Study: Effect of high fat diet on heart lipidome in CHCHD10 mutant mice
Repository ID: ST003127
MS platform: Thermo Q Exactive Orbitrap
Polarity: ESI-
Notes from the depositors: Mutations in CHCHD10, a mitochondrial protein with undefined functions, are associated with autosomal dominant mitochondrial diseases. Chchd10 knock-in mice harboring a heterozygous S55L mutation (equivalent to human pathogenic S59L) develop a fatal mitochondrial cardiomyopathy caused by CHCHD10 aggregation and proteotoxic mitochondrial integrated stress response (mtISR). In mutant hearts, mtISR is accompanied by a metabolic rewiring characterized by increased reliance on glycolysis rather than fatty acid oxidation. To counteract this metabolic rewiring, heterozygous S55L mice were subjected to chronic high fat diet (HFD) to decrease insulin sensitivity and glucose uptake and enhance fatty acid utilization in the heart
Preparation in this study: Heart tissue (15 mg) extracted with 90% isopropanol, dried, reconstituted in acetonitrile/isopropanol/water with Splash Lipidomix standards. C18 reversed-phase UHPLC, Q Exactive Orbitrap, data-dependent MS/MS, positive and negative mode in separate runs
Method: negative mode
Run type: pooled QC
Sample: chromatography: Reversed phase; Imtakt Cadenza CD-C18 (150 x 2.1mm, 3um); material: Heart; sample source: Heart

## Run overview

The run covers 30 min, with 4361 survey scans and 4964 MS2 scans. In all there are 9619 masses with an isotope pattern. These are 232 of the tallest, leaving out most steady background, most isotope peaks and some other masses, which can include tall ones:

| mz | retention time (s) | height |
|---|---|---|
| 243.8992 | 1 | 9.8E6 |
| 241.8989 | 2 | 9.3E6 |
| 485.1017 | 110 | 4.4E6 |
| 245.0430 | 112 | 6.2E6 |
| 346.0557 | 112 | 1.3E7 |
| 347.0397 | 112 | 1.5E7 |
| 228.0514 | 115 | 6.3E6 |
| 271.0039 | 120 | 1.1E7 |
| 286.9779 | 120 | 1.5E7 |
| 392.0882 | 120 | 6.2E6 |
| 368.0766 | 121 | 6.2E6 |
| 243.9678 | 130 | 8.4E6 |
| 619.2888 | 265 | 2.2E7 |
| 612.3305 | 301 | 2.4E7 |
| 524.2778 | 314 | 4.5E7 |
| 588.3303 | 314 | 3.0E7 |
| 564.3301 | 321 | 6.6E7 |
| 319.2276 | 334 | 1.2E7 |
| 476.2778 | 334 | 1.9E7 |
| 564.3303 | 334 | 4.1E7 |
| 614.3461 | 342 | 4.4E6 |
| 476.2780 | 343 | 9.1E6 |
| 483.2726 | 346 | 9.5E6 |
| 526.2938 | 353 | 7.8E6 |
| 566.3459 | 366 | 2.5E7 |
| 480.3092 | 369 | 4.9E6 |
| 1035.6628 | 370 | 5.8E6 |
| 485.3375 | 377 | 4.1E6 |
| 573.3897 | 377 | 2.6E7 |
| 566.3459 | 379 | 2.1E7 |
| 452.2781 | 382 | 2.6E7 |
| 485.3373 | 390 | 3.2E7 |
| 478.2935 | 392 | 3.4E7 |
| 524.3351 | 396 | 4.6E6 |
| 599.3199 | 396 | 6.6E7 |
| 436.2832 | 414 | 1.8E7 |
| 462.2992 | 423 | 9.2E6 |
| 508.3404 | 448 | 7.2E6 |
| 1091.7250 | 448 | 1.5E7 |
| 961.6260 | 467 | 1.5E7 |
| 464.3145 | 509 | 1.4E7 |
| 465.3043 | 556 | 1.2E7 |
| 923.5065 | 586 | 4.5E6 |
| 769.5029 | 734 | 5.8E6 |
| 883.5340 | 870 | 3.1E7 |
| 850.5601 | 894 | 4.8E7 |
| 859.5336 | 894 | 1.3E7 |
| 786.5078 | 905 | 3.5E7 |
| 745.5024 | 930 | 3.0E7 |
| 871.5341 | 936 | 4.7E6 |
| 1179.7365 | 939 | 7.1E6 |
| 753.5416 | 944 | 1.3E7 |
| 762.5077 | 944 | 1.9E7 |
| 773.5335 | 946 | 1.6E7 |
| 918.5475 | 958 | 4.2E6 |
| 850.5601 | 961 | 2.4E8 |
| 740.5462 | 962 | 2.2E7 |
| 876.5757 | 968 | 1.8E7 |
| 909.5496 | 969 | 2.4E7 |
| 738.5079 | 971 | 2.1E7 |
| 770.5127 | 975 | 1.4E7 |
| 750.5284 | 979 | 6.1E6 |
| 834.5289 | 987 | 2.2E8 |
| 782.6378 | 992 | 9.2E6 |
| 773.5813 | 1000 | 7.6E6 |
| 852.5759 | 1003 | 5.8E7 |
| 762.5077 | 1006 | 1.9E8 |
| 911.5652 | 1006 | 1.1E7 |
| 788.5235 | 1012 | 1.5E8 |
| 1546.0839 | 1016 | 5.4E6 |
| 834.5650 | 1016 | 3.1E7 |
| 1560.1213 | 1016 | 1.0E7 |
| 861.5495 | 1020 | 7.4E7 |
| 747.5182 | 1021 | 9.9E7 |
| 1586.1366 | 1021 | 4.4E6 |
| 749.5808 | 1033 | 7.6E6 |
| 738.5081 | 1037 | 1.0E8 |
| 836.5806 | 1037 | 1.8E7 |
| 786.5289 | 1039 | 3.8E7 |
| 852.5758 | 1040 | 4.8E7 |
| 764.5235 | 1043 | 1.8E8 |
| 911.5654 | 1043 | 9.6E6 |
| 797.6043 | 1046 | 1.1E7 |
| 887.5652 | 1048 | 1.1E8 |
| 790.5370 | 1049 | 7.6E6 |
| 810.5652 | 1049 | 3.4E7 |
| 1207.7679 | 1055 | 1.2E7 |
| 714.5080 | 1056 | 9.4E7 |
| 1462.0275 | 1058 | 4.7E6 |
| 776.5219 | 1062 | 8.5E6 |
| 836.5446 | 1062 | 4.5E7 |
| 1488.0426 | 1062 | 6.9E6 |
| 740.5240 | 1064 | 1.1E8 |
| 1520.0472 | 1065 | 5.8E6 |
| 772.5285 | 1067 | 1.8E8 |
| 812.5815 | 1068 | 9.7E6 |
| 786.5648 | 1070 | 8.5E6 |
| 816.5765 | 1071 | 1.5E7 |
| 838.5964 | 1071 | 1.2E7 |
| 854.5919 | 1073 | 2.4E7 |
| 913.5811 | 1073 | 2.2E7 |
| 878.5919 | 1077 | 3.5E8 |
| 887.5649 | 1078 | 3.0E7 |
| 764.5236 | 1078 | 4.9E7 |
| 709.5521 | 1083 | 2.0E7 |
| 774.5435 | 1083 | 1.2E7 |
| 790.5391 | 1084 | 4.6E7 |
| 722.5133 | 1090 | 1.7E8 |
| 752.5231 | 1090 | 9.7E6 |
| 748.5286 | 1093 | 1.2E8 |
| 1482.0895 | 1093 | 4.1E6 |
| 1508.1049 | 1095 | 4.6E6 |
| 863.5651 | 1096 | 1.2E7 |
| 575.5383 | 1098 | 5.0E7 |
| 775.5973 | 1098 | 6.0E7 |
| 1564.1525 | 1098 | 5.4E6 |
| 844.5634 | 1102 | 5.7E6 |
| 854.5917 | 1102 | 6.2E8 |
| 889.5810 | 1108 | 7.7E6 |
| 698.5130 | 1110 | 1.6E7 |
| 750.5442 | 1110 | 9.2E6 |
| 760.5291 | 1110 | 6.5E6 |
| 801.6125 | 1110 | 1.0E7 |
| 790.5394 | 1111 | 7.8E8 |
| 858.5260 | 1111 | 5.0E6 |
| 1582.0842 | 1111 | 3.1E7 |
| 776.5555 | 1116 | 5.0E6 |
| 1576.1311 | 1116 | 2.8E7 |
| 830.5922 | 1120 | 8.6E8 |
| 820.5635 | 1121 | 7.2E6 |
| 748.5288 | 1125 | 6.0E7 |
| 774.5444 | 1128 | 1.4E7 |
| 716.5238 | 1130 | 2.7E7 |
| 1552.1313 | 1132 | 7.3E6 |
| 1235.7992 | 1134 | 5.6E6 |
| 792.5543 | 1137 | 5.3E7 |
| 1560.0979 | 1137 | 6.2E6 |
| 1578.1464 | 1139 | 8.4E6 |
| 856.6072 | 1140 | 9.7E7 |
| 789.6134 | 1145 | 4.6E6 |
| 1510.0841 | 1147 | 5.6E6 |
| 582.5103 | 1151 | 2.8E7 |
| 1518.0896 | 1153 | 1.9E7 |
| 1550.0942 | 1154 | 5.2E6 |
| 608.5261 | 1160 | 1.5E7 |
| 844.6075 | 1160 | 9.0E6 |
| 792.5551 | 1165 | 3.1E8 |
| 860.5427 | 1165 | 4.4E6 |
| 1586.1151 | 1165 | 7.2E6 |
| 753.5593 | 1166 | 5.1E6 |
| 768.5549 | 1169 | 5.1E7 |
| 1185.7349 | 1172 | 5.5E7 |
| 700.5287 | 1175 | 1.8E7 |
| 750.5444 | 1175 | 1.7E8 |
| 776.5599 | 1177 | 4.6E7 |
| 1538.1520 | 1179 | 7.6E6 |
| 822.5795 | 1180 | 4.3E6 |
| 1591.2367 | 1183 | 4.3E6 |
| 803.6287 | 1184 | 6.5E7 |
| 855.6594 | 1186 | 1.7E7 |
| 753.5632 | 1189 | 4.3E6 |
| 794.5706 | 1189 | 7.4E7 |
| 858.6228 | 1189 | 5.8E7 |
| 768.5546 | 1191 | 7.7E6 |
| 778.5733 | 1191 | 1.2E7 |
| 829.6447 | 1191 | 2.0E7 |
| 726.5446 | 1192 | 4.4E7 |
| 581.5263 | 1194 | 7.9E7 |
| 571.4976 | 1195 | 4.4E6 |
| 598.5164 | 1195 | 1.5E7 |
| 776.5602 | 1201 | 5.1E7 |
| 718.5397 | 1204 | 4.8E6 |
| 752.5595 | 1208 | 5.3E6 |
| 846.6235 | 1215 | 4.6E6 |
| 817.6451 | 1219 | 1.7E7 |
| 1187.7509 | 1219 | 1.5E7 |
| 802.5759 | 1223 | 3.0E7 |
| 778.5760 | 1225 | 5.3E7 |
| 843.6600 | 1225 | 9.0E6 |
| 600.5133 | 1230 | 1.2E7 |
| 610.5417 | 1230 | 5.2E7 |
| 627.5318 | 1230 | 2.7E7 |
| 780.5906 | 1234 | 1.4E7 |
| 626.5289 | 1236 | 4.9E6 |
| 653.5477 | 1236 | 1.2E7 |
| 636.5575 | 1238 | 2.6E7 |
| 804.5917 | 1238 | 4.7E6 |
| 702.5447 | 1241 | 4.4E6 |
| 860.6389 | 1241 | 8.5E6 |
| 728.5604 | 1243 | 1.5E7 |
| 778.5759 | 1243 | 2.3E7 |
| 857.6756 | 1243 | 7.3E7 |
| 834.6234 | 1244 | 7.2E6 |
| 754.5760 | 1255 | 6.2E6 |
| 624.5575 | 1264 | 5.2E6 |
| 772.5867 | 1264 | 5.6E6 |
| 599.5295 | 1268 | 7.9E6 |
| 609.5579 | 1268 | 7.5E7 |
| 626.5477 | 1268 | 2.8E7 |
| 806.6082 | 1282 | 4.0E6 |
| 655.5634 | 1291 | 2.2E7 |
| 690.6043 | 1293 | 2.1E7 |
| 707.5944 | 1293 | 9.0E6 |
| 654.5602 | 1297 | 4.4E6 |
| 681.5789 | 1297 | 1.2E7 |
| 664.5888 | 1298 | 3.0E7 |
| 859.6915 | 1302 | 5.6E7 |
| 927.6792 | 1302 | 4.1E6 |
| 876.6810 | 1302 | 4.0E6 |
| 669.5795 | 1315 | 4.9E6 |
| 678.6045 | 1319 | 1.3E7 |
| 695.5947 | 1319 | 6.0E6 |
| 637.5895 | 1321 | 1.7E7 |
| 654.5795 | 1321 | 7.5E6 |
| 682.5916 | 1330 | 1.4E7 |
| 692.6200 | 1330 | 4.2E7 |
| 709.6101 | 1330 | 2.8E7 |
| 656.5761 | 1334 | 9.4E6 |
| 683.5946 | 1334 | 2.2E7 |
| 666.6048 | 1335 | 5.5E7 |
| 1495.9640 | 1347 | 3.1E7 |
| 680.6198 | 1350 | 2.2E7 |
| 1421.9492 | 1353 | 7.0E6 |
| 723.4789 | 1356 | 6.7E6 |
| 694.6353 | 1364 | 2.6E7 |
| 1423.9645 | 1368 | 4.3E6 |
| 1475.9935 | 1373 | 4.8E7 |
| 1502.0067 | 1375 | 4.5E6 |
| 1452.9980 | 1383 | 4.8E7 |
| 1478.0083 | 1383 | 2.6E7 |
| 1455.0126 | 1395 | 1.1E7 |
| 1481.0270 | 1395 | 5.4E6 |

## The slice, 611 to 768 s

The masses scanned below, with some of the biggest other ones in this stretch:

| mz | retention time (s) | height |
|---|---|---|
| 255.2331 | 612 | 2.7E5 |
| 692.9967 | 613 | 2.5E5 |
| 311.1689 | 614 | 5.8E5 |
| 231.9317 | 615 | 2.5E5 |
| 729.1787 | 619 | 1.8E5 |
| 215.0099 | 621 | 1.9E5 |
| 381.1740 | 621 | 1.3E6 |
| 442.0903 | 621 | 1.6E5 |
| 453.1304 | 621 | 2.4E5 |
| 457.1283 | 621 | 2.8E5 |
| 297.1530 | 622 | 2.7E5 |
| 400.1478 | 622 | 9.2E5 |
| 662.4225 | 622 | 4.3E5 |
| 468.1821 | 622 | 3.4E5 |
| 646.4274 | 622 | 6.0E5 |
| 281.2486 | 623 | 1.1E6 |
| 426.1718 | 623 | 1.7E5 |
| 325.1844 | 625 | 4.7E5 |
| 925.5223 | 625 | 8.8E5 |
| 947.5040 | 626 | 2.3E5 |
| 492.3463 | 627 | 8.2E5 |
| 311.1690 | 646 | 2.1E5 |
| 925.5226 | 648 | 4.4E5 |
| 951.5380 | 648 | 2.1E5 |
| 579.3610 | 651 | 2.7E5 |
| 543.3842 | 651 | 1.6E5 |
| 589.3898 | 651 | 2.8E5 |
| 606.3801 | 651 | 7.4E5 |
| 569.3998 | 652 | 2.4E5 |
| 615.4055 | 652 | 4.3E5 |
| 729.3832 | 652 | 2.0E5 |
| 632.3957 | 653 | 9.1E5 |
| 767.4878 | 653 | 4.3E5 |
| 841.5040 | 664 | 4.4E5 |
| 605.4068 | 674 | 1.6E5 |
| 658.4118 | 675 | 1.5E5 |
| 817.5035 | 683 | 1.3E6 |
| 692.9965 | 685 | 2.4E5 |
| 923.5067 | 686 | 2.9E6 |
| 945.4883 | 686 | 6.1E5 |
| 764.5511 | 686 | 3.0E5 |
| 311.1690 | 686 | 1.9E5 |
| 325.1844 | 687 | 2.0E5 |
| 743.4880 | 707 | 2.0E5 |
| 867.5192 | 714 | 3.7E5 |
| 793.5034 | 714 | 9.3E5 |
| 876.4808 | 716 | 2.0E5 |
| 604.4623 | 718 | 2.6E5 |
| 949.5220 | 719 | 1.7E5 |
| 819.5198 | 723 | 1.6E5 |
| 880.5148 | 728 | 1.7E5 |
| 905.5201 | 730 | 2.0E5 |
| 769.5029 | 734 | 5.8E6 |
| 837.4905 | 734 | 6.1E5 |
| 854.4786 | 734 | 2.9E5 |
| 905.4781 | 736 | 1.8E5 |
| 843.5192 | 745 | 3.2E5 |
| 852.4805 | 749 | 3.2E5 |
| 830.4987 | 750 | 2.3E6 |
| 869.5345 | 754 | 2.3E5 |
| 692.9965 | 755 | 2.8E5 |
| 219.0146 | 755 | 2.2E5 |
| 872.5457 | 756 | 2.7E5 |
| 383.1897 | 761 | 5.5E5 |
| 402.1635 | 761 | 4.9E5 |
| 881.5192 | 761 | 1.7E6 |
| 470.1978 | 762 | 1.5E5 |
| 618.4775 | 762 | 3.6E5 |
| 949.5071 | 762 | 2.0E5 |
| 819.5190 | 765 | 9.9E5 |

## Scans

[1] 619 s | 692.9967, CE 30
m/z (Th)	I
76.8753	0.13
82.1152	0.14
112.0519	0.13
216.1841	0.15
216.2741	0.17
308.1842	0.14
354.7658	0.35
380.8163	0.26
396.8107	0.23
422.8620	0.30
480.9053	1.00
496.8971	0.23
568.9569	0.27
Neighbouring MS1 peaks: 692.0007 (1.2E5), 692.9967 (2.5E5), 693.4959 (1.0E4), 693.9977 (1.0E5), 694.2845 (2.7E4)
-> Likely inorganic or metal-containing ion. (p = 0.80)

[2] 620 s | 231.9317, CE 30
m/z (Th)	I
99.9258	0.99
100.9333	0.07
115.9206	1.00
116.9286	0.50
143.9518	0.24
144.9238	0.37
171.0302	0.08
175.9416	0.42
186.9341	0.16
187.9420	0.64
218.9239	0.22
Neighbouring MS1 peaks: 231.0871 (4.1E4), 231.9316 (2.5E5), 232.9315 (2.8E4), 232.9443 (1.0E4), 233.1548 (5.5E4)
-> Likely inorganic or metal-containing ion. (p = 0.80)

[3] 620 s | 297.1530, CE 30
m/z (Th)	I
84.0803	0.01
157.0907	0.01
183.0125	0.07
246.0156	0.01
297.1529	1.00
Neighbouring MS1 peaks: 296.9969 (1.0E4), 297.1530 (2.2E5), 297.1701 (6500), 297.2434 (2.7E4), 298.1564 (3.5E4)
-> Ion C16H25O3S-, likely [M-H]- of C16H26O3S; structure open. (p = 0.77). Class: Benzene and substituted derivatives.
Annotated peaks:
  m/z 183.0125 C8H7O3S-
  m/z 297.1529 C16H25O3S- (precursor)
Ranked candidates for C16H26O3S [M-H]-:
  4-decan-3-ylbenzenesulfonic acid, CCCCCCCC(CC)c1ccc(S(=O)(=O)O)cc1, p=0.11
  4-decylbenzenesulfonic acid, CCCCCCCCCCc1ccc(S(=O)(=O)O)cc1, p=0.03
  not listed, p=0.86

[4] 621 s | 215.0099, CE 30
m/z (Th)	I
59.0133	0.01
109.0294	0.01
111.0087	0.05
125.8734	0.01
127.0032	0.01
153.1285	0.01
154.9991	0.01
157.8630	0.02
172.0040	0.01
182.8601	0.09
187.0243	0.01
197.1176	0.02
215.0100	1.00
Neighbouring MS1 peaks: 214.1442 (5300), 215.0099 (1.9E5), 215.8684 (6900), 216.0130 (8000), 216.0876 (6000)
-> Ion formula probably C10H3N2O4-.

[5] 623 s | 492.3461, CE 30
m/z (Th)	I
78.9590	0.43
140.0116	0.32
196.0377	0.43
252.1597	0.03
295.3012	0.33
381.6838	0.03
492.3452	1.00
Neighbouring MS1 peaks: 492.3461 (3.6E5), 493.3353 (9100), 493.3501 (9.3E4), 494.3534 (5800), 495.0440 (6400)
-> The ion is C25H51NO6P-. (p = 1.00).
Annotated peaks:
  m/z 78.9590 O3P-
  m/z 140.0116 C2H7NO4P-
  m/z 196.0377 C5H11NO5P-
  m/z 252.1597 C14H22NO3-
  m/z 295.3012 C20H39O-
  m/z 492.3452 C25H51NO6P- (precursor)

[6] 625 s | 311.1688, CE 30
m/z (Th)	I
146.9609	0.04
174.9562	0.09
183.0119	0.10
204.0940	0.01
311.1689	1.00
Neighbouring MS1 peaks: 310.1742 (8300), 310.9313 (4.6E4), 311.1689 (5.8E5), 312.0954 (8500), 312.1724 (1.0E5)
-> Ion C17H27O3S-, likely [M-H]- of C17H28O3S; structure open.

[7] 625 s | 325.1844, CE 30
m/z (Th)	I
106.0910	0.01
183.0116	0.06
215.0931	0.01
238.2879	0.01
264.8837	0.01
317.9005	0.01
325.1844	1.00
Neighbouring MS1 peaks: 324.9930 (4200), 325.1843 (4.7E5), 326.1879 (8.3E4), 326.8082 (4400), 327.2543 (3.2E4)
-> Ion C18H29O3S-, likely [M-H]- of C18H30O3S; structure open. (p = 0.83).
Annotated peaks:
  m/z 183.0116 C8H7O3S-
  m/z 325.1844 C18H29O3S- (precursor)

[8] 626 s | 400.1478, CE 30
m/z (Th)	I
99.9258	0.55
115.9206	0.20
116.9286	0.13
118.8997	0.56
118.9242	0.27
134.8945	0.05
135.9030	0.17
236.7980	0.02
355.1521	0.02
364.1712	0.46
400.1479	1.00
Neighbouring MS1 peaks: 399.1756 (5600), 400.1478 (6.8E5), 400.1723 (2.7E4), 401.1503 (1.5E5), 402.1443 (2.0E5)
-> Reads as chromium adduct ion (CrC18H33O4Cl-). (p = 0.57)

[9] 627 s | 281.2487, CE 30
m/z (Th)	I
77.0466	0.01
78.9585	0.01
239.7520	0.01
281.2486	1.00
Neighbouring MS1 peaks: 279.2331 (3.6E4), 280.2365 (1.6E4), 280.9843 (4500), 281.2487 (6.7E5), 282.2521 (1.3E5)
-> The ion is C18H33O2-.

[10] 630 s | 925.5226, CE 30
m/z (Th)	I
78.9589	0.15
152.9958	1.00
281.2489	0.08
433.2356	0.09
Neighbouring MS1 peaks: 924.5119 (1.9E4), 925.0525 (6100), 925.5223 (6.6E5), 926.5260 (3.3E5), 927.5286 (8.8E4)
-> Ion C45H83O15P2-, likely [M-H]- of C45H84O15P2; structure open. (p = 0.92).
Annotated peaks:
  m/z 78.9589 O3P-
  m/z 152.9958 C3H6O5P-
  m/z 281.2489 C18H33O2-
  m/z 433.2356 C21H38O7P-

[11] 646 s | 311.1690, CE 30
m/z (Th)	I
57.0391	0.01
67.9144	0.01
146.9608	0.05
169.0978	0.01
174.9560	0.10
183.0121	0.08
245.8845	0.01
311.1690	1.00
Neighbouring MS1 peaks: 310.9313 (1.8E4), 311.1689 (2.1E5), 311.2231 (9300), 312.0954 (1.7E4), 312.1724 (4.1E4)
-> Ion formula probably C17H27O3S-. This scan alone may not settle the call.

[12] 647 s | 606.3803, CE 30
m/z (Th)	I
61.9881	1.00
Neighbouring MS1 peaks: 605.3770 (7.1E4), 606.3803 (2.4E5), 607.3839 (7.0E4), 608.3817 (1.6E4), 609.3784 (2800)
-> Candidate ion formulas, none certain: C37H52NO6- 0.69.

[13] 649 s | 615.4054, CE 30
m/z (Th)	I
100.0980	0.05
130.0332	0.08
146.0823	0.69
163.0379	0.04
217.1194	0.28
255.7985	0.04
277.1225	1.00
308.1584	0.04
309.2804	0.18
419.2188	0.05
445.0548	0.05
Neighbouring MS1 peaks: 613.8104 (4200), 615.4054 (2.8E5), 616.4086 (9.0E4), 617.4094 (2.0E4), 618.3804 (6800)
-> Ion formula probably C32H59N2O7S-. (p = 0.84).
Annotated peaks:
  m/z 130.0332 C5H8NOS-
  m/z 146.0823 C6H12NO3-
  m/z 217.1194 C9H17N2O4-
  m/z 309.2804 C20H37O2-

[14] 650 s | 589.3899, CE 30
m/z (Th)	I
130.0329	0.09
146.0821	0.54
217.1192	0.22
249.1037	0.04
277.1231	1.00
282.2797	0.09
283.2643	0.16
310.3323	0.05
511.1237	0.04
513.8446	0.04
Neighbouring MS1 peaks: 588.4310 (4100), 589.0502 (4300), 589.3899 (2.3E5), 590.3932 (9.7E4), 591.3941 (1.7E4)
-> The ion is C30H57N2O7S-. (p = 0.98).
Annotated peaks:
  m/z 130.0329 C5H8NOS-
  m/z 146.0821 C6H12NO3-
  m/z 217.1192 C9H17N2O4-
  m/z 249.1037 C16H13N2O-
  m/z 282.2797 C18H36NO-
  m/z 283.2643 C18H35O2-

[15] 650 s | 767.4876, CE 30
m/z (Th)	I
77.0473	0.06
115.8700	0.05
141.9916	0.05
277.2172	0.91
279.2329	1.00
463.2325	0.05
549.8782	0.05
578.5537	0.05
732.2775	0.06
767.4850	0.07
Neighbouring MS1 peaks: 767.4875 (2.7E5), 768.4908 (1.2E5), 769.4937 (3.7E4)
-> Ion C42H72O10P-, likely [M-H]- of C42H73O10P; structure open. (p = 0.93). Class: Glycerophospholipids.
Annotated peaks:
  m/z 277.2172 C18H29O2-
  m/z 279.2329 C18H31O2-
  m/z 767.4850 C42H72O10P- (precursor)

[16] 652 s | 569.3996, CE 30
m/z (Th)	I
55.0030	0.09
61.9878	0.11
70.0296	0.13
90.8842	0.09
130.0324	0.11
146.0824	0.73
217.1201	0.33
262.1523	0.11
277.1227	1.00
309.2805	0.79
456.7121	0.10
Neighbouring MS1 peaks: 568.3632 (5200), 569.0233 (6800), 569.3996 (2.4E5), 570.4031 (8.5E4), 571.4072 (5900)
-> Elutes with scan 13, and together they fit one molecule, C31H58N2O5S, as [M+HCOO]- there and [M-H]- here. The ion is then C31H57N2O5S-.
Annotated peaks:
  m/z 70.0296 C3H4NO-
  m/z 130.0324 C5H8NOS-
  m/z 146.0824 C6H12NO3-
  m/z 217.1201 C9H17N2O4-
  m/z 309.2805 C20H37O2-

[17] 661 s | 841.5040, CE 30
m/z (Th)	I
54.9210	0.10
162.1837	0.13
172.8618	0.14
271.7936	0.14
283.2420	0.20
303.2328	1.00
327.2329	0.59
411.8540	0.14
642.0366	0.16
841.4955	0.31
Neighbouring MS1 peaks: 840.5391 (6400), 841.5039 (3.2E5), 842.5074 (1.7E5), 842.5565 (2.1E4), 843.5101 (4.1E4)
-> Ion C48H74O10P-, likely [M-H]- of C48H75O10P; structure open. (p = 0.96).
Annotated peaks:
  m/z 303.2328 C20H31O2-
  m/z 327.2329 C22H31O2-
  m/z 841.4955 C48H74O10P- (precursor)

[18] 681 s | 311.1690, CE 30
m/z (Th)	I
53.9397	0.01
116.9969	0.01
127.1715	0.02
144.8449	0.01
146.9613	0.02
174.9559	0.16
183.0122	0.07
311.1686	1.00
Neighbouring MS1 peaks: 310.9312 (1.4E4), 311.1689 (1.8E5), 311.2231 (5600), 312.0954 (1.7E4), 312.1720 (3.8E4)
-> Ion formula probably C17H27O3S-. The call may need more than this one scan.

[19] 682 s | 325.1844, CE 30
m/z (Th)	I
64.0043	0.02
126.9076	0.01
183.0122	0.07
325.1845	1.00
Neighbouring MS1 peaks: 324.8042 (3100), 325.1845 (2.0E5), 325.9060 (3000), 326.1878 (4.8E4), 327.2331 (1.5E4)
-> Ion formula probably C18H29O3S-. (p = 0.55).
Annotated peaks:
  m/z 183.0122 C8H7O3S-
  m/z 325.1845 C18H29O3S- (precursor)

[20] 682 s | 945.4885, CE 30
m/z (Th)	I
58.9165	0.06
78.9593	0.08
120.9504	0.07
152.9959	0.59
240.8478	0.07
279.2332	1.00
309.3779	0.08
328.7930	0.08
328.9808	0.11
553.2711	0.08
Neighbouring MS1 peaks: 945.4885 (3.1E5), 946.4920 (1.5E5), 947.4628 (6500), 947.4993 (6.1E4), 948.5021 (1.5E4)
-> Ion C45H80NaO15P2-, likely [M+Na-2H]- of C45H82O15P2; structure open. Another ion of the same compound would help confirm this. (p = 0.79).
Annotated peaks:
  m/z 78.9593 O3P-
  m/z 279.2332 C18H31O2-
  m/z 328.9808 C6H12NaO10P2-
  m/z 553.2711 C25H47O9P2-

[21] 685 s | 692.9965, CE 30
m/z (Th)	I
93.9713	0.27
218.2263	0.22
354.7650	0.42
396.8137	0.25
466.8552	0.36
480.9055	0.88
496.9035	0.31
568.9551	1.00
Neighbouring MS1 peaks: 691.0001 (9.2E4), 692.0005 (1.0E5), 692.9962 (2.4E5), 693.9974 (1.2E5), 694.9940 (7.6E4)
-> Likely inorganic or metal-containing ion. (p = 0.80)

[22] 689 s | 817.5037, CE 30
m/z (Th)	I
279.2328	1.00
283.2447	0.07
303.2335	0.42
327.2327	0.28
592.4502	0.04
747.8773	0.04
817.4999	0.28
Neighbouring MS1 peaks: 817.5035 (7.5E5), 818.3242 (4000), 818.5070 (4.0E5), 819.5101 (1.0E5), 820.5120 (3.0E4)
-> Ion C46H74O10P-, likely [M-H]- of C46H75O10P; structure open. (p = 0.99).
Annotated peaks:
  m/z 279.2328 C18H31O2-
  m/z 303.2335 C20H31O2-
  m/z 327.2327 C22H31O2-
  m/z 817.4999 C46H74O10P- (precursor)

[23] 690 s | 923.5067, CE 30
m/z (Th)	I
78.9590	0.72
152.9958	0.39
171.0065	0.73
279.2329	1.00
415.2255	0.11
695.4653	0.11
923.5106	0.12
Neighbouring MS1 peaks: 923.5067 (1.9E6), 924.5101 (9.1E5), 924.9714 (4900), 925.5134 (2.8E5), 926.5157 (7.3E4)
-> Comes out with scan 20, and together they fit one molecule, C45H82O15P2, as [M+Na-2H]- there and [M-H]- here. That would make the ion C45H81O15P2-.
Annotated peaks:
  m/z 78.9590 O3P-
  m/z 152.9958 C3H6O5P-
  m/z 171.0065 C3H8O6P-
  m/z 279.2329 C18H31O2-
  m/z 415.2255 C21H36O6P-
  m/z 923.5106 C45H81O15P2- (precursor)
Ranked candidates for C45H82O15P2 [M-H]-:
  CCCCCC=CCC=CCCCCCCCC(=O)OCC(COP(=O)(O)OCC(O)COP(=O)(O)OCC(O)CO)OC(=O)CCCCCCCC=CCC=CCCCCC (in silico), p=0.20
  CCCCCC=CCC=CCCCCCCCC(=O)OCC(O)COP(=O)(O)OCC(O)COP(=O)(O)OCC(O)COC(=O)CCCCCCCC=CCC=CCCCCC, p=0.09
  not listed, p=0.71

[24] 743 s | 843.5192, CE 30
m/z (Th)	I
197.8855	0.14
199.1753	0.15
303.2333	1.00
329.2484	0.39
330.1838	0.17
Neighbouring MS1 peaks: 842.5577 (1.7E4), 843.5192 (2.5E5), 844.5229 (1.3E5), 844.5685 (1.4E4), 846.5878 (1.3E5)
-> Ion formula probably C48H76O10P-.
Annotated peaks:
  m/z 303.2333 C20H31O2-
  m/z 329.2484 C22H33O2-
  m/z 330.1838 C20H26O4-•

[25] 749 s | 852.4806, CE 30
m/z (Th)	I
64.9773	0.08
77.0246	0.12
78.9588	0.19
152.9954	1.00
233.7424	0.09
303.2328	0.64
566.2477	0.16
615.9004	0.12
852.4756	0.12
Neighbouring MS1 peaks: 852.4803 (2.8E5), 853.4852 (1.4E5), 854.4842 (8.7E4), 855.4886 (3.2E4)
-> Likely the lipid PS 40:8 (C46H74NO10P, [M+Na-2H]-). Another ion of the same compound would help confirm this. (p = 0.85).
Annotated peaks:
  m/z 77.0246 C2H5O3-
  m/z 78.9588 O3P-
  m/z 303.2328 C20H31O2-
  m/z 852.4756 C46H72NNaO10P- (precursor)

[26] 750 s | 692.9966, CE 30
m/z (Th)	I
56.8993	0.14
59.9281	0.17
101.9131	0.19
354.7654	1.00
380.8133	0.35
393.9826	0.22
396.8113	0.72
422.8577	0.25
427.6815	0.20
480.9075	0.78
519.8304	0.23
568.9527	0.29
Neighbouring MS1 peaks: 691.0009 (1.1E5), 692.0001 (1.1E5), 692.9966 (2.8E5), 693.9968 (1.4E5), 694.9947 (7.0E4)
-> Likely inorganic or metal-containing ion. (p = 0.80)

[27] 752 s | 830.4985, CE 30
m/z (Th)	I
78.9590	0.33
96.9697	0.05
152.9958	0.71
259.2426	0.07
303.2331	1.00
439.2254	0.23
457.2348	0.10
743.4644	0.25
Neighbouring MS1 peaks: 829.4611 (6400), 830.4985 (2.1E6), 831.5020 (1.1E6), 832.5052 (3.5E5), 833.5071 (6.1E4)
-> Comes out with scan 25, and together they fit one molecule, C46H74NO10P, as [M+Na-2H]- there and [M-H]- here. Fragments are those of a phosphatidylserine. Mass fits PS 20:4_20:4, C46H74NO10P, as [M-H]-.
Annotated peaks:
  m/z 78.9590 O3P-
  m/z 96.9697 H2O4P-
  m/z 152.9958 C3H6O5P-
  m/z 259.2426 C19H31-
  m/z 303.2331 C20H31O2-
  m/z 439.2254 C23H36O6P-
  m/z 457.2348 C23H38O7P-
  m/z 743.4644 C43H68O8P- (C3H5NO2 lost)

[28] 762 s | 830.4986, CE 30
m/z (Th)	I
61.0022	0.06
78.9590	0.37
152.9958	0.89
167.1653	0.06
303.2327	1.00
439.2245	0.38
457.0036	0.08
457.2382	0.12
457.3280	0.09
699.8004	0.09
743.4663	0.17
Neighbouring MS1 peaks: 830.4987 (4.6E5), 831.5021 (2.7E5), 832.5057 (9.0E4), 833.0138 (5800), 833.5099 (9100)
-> This mass peaks at the same time as that of scan 25, and the two masses fit one molecule, C46H74NO10P, as [M+Na-2H]- there and [M-H]- here. [M-H]- of PS 20:4_20:4, C46H74NO10P (rule-based lipid annotation).
Annotated peaks:
  m/z 78.9590 O3P-
  m/z 152.9958 C3H6O5P-
  m/z 303.2327 C20H31O2-
  m/z 439.2245 C23H36O6P-
  m/z 457.2382 C26H36NO4P-•
  m/z 743.4663 C43H68O8P- (C3H5NO2 lost)

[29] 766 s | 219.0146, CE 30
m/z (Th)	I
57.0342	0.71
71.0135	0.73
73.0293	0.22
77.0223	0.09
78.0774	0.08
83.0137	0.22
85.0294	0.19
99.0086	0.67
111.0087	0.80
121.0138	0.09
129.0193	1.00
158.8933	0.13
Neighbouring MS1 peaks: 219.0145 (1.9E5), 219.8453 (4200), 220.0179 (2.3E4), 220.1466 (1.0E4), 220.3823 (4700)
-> The ion is C7H7O8-. (p = 0.99).
Annotated peaks:
  m/z 57.0342 C3H5O-
  m/z 71.0135 C3H3O2-
  m/z 73.0293 C3H5O2-
  m/z 83.0137 C4H3O2-
  m/z 85.0294 C4H5O2-
  m/z 99.0086 C4H3O3-
  m/z 111.0087 C5H3O3-
  m/z 121.0138 C3H5O5- (C4H2O3 lost)
  m/z 129.0193 C5H5O4- (C2H2O4 lost)

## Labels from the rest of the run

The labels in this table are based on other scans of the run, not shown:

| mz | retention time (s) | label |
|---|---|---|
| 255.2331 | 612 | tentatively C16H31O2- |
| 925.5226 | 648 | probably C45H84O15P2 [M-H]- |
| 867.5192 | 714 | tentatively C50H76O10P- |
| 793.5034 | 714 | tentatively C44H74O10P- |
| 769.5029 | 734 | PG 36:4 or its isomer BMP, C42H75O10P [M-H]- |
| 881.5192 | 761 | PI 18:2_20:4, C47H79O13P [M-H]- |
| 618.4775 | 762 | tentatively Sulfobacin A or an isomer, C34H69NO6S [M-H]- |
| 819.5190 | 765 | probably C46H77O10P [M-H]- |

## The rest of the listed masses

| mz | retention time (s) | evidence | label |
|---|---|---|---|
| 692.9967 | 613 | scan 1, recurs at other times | probably an inorganic or metal-containing ion (perhaps background, or a peak's tail) |
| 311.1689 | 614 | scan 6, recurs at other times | probably C17H28O3S [M-H]- (perhaps background, or a peak's tail) |
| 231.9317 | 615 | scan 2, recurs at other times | probably an inorganic or metal-containing ion (perhaps background, or a peak's tail) |
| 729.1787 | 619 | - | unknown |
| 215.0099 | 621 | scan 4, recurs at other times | tentatively C10H3N2O4- (perhaps background, or a peak's tail) |
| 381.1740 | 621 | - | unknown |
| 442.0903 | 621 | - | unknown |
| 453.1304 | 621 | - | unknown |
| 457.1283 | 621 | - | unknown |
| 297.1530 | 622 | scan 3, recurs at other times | probably C16H26O3S [M-H]- (perhaps background, or a peak's tail) |
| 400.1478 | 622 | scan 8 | probably a chromium adduct ion |
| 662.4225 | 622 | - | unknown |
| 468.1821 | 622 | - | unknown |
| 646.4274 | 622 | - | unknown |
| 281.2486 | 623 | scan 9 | probably C18H33O2- |
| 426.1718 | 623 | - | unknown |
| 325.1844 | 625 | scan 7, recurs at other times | probably C18H30O3S [M-H]- (perhaps background, or a peak's tail) |
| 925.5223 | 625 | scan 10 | probably C45H84O15P2 [M-H]- |
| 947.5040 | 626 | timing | probably [M+Na-2H]- of the molecule that gives 925.5223 (C45H84O15P2) |
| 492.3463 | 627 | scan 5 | C25H51NO6P- |
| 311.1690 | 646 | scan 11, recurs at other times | tentatively C17H27O3S- (perhaps background, or a peak's tail) |
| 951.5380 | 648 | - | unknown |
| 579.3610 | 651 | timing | probably [M+Cl]- of the molecule that gives 589.3898 (C29H56N2O5S) |
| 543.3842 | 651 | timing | probably [M-H]- of the molecule that gives 589.3898 (C29H56N2O5S) |
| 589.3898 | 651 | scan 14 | C30H57N2O7S-, which with 543.3842, 579.3610 and 606.3801 fits [M+HCOO]- of C29H56N2O5S |
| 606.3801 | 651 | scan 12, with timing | probably [M+NO3]- of the molecule that gives 589.3898 (C29H56N2O5S) |
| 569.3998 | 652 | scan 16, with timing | probably [M-H]- of the molecule that gives 615.4055 (tentatively C31H58N2O5S) |
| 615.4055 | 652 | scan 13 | tentatively C32H59N2O7S-, which with 569.3998 and 632.3957 fits [M+HCOO]- of C31H58N2O5S |
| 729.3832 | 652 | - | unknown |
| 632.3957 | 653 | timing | probably [M+NO3]- of the molecule that gives 615.4055 (tentatively C31H58N2O5S) |
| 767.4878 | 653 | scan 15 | probably C42H73O10P [M-H]- |
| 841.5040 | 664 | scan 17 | probably C48H75O10P [M-H]- |
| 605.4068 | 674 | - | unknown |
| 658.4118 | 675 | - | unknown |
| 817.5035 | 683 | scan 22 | probably C46H75O10P [M-H]- |
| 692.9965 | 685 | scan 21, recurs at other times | probably an inorganic or metal-containing ion (perhaps background, or a peak's tail) |
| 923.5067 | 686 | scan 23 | probably C45H82O15P2 [M-H]- |
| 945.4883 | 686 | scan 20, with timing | probably [M+Na-2H]- of the molecule that gives 923.5067 (C45H82O15P2) |
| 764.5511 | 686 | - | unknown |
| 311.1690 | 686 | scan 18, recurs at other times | tentatively C17H27O3S- (perhaps background, or a peak's tail) |
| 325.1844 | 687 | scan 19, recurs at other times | tentatively C18H29O3S- (perhaps background, or a peak's tail) |
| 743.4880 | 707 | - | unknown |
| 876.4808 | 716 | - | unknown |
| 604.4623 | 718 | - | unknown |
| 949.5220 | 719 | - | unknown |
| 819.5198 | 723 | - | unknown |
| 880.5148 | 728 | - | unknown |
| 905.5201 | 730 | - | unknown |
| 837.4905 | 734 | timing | probably [M-H+HCOONa]- of the molecule that gives 769.5029 (PG 36:4 or its isomer BMP) |
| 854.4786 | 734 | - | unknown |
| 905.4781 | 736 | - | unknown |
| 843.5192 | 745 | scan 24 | tentatively C48H76O10P- |
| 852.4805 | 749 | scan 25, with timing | probably [M+Na-2H]- of the molecule that gives 830.4987 (PS 20:4_20:4) |
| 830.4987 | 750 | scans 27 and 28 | PS 20:4_20:4, C46H74NO10P [M-H]- |
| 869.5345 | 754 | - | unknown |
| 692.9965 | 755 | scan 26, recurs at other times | probably an inorganic or metal-containing ion (perhaps background, or a peak's tail) |
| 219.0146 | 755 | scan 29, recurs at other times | C7H7O8- (perhaps background, or a peak's tail) |
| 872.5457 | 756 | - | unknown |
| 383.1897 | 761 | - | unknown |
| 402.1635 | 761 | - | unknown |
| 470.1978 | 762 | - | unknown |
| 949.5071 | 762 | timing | probably [M-H+HCOONa]- of the molecule that gives 881.5192 (PI 18:2_20:4) |

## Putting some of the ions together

- At 625 s, 2 masses probably come from one molecule, C45H84O15P2: 925.5223 [M-H]- and 947.5040 [M+Na-2H]-.
- At 651 s, 4 masses probably come from one molecule, C29H56N2O5S: 589.3898 [M+HCOO]-, 543.3842 [M-H]-, 579.3610 [M+Cl]- and 606.3801 [M+NO3]-.
- At 652 s, 3 masses probably come from one molecule, C31H58N2O5S: 615.4055 [M+HCOO]-, 569.3998 [M-H]- and 632.3957 [M+NO3]-.
- At 686 s, 2 masses probably come from one molecule, C45H82O15P2: 923.5067 [M-H]- and 945.4883 [M+Na-2H]-.
- At 734 s, 2 masses probably come from one molecule, PG 36:4 or its isomer BMP (C42H75O10P): 769.5029 [M-H]- and 837.4905 [M-H+HCOONa]-.
- At 750 s, 2 masses probably come from one molecule, PS 20:4_20:4 (C46H74NO10P): 830.4987 [M-H]- and 852.4805 [M+Na-2H]-.
- At 761 s, 2 masses probably come from one molecule, PI 18:2_20:4 (C47H79O13P): 881.5192 [M-H]- and 949.5071 [M-H+HCOONa]-.